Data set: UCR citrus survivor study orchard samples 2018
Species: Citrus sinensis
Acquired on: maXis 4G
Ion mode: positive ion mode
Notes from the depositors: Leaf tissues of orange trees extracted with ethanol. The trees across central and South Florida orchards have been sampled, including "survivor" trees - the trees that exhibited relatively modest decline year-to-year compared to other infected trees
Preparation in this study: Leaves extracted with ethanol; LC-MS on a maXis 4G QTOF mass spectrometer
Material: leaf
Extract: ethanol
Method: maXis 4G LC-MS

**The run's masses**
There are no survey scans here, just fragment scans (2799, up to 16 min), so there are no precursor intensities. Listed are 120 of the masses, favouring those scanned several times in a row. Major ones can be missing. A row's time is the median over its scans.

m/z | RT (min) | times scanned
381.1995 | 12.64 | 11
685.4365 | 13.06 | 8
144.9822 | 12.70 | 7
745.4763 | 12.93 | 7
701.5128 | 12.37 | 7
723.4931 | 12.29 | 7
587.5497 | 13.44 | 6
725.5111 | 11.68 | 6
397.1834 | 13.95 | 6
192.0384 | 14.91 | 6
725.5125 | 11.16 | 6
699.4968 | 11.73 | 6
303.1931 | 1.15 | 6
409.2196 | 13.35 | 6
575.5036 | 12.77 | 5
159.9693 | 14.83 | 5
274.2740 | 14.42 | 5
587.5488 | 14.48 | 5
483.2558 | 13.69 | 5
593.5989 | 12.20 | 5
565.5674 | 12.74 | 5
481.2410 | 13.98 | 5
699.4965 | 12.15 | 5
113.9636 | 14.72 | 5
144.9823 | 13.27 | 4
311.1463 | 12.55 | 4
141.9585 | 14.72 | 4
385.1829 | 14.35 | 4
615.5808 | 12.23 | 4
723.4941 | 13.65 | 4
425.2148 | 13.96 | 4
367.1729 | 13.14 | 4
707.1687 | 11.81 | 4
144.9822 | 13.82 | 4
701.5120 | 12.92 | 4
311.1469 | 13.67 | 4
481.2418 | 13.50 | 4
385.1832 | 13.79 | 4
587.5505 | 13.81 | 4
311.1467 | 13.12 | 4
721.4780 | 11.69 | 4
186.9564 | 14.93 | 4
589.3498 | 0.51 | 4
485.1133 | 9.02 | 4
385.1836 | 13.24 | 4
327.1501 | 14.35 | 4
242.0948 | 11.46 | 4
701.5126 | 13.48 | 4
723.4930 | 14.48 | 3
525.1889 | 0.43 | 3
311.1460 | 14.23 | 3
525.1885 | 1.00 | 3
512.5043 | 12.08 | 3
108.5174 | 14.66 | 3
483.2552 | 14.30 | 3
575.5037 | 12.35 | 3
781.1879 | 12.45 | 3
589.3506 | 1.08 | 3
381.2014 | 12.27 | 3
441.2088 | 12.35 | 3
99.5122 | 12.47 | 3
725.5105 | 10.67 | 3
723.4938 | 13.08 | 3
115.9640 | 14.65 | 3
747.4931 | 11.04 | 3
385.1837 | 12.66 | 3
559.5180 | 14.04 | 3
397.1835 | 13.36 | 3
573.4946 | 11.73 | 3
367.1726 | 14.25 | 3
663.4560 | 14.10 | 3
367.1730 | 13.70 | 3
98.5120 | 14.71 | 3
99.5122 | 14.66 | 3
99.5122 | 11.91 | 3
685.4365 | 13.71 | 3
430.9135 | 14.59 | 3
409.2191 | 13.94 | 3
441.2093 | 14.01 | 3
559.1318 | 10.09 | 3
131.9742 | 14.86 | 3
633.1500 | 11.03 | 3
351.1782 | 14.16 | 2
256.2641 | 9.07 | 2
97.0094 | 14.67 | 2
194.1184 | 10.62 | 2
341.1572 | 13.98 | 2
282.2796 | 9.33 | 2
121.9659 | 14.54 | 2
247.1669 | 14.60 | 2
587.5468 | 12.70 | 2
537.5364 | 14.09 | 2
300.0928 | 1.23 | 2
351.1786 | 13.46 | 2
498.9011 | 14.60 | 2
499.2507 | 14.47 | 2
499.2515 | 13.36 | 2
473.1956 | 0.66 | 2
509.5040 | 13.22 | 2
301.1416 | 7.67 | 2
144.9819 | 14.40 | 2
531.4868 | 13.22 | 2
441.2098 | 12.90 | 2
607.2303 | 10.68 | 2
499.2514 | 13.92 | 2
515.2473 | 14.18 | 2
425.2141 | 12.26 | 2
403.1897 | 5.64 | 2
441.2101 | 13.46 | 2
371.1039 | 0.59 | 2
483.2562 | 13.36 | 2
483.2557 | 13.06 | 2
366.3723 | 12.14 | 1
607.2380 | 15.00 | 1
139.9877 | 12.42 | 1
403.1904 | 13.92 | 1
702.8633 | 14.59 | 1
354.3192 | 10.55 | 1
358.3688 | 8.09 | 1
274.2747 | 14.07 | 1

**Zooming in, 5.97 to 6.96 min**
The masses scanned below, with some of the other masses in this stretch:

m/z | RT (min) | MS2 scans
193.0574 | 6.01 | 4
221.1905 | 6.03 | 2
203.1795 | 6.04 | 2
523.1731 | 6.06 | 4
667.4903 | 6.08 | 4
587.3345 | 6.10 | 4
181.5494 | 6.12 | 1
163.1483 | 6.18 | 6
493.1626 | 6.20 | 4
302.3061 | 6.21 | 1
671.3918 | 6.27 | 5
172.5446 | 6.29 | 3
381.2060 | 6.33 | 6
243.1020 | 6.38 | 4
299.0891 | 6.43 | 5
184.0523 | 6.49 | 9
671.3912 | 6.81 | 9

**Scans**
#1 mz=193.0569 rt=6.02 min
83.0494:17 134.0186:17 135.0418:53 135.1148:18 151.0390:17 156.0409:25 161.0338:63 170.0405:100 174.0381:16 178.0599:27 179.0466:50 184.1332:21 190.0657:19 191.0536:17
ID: Fragments with one fitting formula: 83.0494 C5H7O+.

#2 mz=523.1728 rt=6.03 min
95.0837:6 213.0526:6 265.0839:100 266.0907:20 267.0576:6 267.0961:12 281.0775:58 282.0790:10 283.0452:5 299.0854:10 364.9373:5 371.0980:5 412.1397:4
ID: Ion C30H28NaO7+, likely [M+Na]+ of C30H28O7; structure open. This scan alone may not settle the call.

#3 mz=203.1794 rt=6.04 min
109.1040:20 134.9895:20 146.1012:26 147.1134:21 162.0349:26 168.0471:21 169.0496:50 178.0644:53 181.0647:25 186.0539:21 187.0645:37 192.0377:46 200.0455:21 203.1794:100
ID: Tentative composition C15H23+. Some main peaks are unassigned, so the spectrum may be mixed.

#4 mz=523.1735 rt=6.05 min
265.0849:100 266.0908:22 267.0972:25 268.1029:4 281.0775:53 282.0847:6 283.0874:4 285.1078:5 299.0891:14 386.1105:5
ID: Ion C30H28NaO7+, likely [M+Na]+ of C30H28O7; structure open. This scan alone may not settle the call.

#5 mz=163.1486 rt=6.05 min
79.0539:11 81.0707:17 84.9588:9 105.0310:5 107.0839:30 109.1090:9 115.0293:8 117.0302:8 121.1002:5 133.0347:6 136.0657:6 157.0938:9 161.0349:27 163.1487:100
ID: Ion formula C12H19+; adduct and structure open. This scan alone may not settle the call.

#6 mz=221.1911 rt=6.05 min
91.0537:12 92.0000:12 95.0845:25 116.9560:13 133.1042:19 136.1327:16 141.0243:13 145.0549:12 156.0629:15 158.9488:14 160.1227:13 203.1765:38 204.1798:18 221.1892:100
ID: Ion formula C15H25O+; adduct and structure open. This scan alone may not settle the call. Some main peaks are unassigned, so the spectrum may be mixed.

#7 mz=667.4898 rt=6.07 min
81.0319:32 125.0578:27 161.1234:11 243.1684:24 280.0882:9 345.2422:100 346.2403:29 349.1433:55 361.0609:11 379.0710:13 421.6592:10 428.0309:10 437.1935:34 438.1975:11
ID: Tentative composition C40H68NaO6+. This scan alone may not settle the call.

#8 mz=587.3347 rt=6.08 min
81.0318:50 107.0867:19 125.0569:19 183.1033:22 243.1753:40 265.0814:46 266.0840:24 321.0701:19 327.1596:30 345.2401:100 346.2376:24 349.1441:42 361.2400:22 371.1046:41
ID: Tentative composition C35H48NaO6+. This scan alone may not settle the call.

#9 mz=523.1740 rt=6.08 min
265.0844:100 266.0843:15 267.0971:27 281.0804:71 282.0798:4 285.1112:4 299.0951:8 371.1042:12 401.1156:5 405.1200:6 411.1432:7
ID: Tentative composition C30H28NaO7+. This scan alone may not settle the call.

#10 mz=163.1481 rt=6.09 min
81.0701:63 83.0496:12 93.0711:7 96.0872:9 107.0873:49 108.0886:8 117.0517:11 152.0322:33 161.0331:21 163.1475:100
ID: Ion formula C12H19+; adduct and structure open. This scan alone may not settle the call.

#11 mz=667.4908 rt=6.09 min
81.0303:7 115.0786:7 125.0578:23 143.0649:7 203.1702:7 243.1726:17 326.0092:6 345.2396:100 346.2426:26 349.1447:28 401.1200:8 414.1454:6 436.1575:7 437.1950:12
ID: Assigned product ions: 345.2396 C20H34NaO3+, 243.1726 C15H24NaO+, 125.0578 C5H10NaO2+, 81.0303 C3H6NaO+. Tentative composition C40H68NaO6+.

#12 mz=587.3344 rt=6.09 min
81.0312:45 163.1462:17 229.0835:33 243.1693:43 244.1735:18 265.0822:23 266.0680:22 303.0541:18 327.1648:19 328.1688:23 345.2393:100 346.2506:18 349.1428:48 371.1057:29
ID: Assigned product ions: 345.2393 C20H34NaO3+, 81.0312 C3H6NaO+. Ion C35H48NaO6+, likely [M+Na]+ of C35H48O6; structure open.

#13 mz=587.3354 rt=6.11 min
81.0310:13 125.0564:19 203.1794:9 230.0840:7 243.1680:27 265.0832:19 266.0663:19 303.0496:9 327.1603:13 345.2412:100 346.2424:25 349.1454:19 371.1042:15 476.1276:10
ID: Ion C35H48NaO6+, likely [M+Na]+ of C35H48O6; structure open.

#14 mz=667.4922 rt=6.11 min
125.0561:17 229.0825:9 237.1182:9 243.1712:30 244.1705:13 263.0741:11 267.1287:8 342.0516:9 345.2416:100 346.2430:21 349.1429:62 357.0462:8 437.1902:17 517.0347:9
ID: Tentative composition C40H68NaO6+. This scan alone may not settle the call.

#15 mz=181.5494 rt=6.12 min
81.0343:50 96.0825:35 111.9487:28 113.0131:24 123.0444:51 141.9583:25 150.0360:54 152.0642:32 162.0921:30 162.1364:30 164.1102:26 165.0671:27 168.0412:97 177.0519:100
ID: Not annotated.

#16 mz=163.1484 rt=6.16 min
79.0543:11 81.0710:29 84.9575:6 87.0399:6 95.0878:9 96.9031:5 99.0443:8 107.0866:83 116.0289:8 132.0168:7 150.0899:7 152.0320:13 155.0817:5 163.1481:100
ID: Precursor loses C4H8 to 107.0866. Ion formula C12H19+; adduct and structure open. This scan alone may not settle the call.

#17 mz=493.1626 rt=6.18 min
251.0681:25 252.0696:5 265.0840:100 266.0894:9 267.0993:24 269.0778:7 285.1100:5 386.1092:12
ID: Ion C29H26NaO6+, likely [M+Na]+ of C29H26O6; structure open. Class: Coumarins and derivatives.

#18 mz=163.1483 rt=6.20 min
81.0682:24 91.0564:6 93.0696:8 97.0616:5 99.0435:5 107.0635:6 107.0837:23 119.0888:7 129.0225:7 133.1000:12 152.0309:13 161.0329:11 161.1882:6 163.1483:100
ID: Tentative composition C12H19+.

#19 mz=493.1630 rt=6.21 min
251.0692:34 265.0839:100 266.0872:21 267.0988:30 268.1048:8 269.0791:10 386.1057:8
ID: Peaks explained: 269.0791 C14H14NaO4+, 267.0988 C15H16NaO3+, 265.0839 C15H14NaO3+. Ion C29H26NaO6+, likely [M+Na]+ of C29H26O6; structure open. Class: Coumarins and derivatives.

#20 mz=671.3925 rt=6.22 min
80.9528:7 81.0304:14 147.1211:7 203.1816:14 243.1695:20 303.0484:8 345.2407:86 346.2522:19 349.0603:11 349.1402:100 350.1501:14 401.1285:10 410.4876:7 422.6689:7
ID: Tentative composition C38H51N6O5+.

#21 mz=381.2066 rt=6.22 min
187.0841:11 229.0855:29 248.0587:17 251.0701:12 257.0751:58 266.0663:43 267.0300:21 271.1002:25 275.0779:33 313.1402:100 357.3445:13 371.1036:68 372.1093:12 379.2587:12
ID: Unknown.

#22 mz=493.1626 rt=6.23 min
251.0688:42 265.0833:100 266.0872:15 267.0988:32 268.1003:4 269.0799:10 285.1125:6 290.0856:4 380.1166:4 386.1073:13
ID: Ion C29H26NaO6+, likely [M+Na]+ of C29H26O6; structure open.

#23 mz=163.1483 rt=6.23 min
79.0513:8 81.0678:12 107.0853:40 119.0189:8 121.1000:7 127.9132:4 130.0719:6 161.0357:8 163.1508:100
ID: Precursor loses C4H8 to 107.0853. Fragments with one fitting formula: 107.0853 C8H11+. Ranked ion formulas (unconfirmed): C12H19+ 0.12.

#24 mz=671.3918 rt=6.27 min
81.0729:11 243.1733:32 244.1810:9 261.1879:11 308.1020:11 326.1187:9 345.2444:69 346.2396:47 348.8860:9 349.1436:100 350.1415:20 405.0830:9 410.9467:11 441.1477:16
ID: Peaks explained: 346.2396 C21H32NO3+, 345.2444 C22H33O3+, 326.1187 C22H16NO2+, 244.1810 C15H22N3+. Tentative composition C38H51N6O5+.

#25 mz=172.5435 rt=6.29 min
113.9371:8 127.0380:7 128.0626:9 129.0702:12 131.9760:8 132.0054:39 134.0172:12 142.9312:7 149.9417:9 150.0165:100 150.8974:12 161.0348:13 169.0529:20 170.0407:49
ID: Not annotated.

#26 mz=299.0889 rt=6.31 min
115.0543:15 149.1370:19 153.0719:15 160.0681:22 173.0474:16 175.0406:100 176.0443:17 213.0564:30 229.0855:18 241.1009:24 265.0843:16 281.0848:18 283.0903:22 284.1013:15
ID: Tentative composition C15H16NaO5+. Some main peaks are unassigned, so the spectrum may be mixed.

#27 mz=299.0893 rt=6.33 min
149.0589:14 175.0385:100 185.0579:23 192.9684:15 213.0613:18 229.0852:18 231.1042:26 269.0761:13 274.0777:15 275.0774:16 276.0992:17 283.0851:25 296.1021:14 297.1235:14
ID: Assigned ions: 229.0852 C14H13O3+, 185.0579 C10H10NaO2+, 175.0385 C10H7O3+, 149.0589 C9H9O2+. Tentative composition C15H16NaO5+. Some main peaks are unassigned, so the spectrum may be mixed.

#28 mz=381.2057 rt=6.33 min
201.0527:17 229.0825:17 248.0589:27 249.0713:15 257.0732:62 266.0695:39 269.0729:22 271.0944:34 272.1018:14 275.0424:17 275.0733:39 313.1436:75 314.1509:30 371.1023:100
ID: Precursor loses C5H8 to 313.1436.

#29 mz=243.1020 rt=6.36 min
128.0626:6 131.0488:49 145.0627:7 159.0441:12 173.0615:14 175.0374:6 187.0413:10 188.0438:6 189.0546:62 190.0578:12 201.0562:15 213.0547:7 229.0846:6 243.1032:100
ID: Precursor loses C3H6 to 201.0562. Ion formula C15H15O3+; adduct and structure open. This scan alone may not settle the call.

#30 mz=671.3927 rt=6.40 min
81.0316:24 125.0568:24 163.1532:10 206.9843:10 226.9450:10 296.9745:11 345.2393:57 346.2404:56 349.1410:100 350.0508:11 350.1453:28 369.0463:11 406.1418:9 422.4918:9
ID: Tentatively COc1ccc(C23CCC(CN(C(=O)C4CCC(OC(=O)N5CC(O)C5)CC4)c4nccc(-c5cnn(C(C)C)c5)n4)(CC2)CC3)cc1C or a related isomer (C38H50N6O5, [M+H]+). This scan alone may not settle the call.

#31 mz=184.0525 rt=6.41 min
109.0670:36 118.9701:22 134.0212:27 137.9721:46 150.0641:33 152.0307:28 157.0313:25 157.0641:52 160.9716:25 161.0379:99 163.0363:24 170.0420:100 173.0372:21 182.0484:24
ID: Precursor loses H2S to 150.0641.

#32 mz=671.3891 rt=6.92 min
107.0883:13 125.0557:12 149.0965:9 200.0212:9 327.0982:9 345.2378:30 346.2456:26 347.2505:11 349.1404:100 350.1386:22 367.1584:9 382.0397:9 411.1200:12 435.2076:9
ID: Tentative composition C38H51N6O5+. This scan alone may not settle the call.

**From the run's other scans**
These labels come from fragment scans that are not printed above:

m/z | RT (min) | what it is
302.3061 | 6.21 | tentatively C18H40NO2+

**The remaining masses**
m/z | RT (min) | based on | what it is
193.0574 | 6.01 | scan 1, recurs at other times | unlabelled (perhaps background, or a peak's tail)
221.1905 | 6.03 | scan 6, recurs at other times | probably C15H25O+ (the spectrum may be mixed) (perhaps background, or a peak's tail)
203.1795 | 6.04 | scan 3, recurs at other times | tentatively C15H23+ (the spectrum may be mixed) (perhaps background, or a peak's tail)
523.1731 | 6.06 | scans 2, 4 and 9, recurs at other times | probably C30H28O7 [M+Na]+ (perhaps background, or a peak's tail)
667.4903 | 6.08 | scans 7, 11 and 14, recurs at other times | tentatively C40H68NaO6+ (perhaps background, or a peak's tail)
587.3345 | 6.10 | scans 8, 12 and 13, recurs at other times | probably C35H48O6 [M+Na]+ (perhaps background, or a peak's tail)
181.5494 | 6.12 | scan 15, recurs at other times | unlabelled (perhaps background, or a peak's tail)
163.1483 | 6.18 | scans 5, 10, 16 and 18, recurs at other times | probably C12H19+ (perhaps background, or a peak's tail)
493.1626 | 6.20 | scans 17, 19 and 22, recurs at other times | probably C29H26O6 [M+Na]+ (perhaps background, or a peak's tail)
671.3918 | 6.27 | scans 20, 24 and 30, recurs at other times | tentatively COc1ccc(C23CCC(CN(C(=O)C4CCC(OC(=O)N5CC(O)C5)CC4)c4nccc(-c5cnn(C(C)C)c5)n4)(CC2)CC3)cc1C or an isomer, C38H50N6O5 [M+H]+ (perhaps background, or a peak's tail)
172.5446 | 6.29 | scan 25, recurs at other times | unlabelled (perhaps background, or a peak's tail)
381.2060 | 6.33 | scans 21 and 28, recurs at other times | unlabelled (perhaps background, or a peak's tail)
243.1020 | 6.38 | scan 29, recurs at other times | probably C15H15O3+ (perhaps background, or a peak's tail)
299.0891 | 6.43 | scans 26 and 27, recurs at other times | tentatively C15H16NaO5+ (the spectrum may be mixed) (perhaps background, or a peak's tail)
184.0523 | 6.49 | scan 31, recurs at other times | unlabelled (perhaps background, or a peak's tail)
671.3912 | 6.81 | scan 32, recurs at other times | tentatively C38H51N6O5+ (perhaps background, or a peak's tail)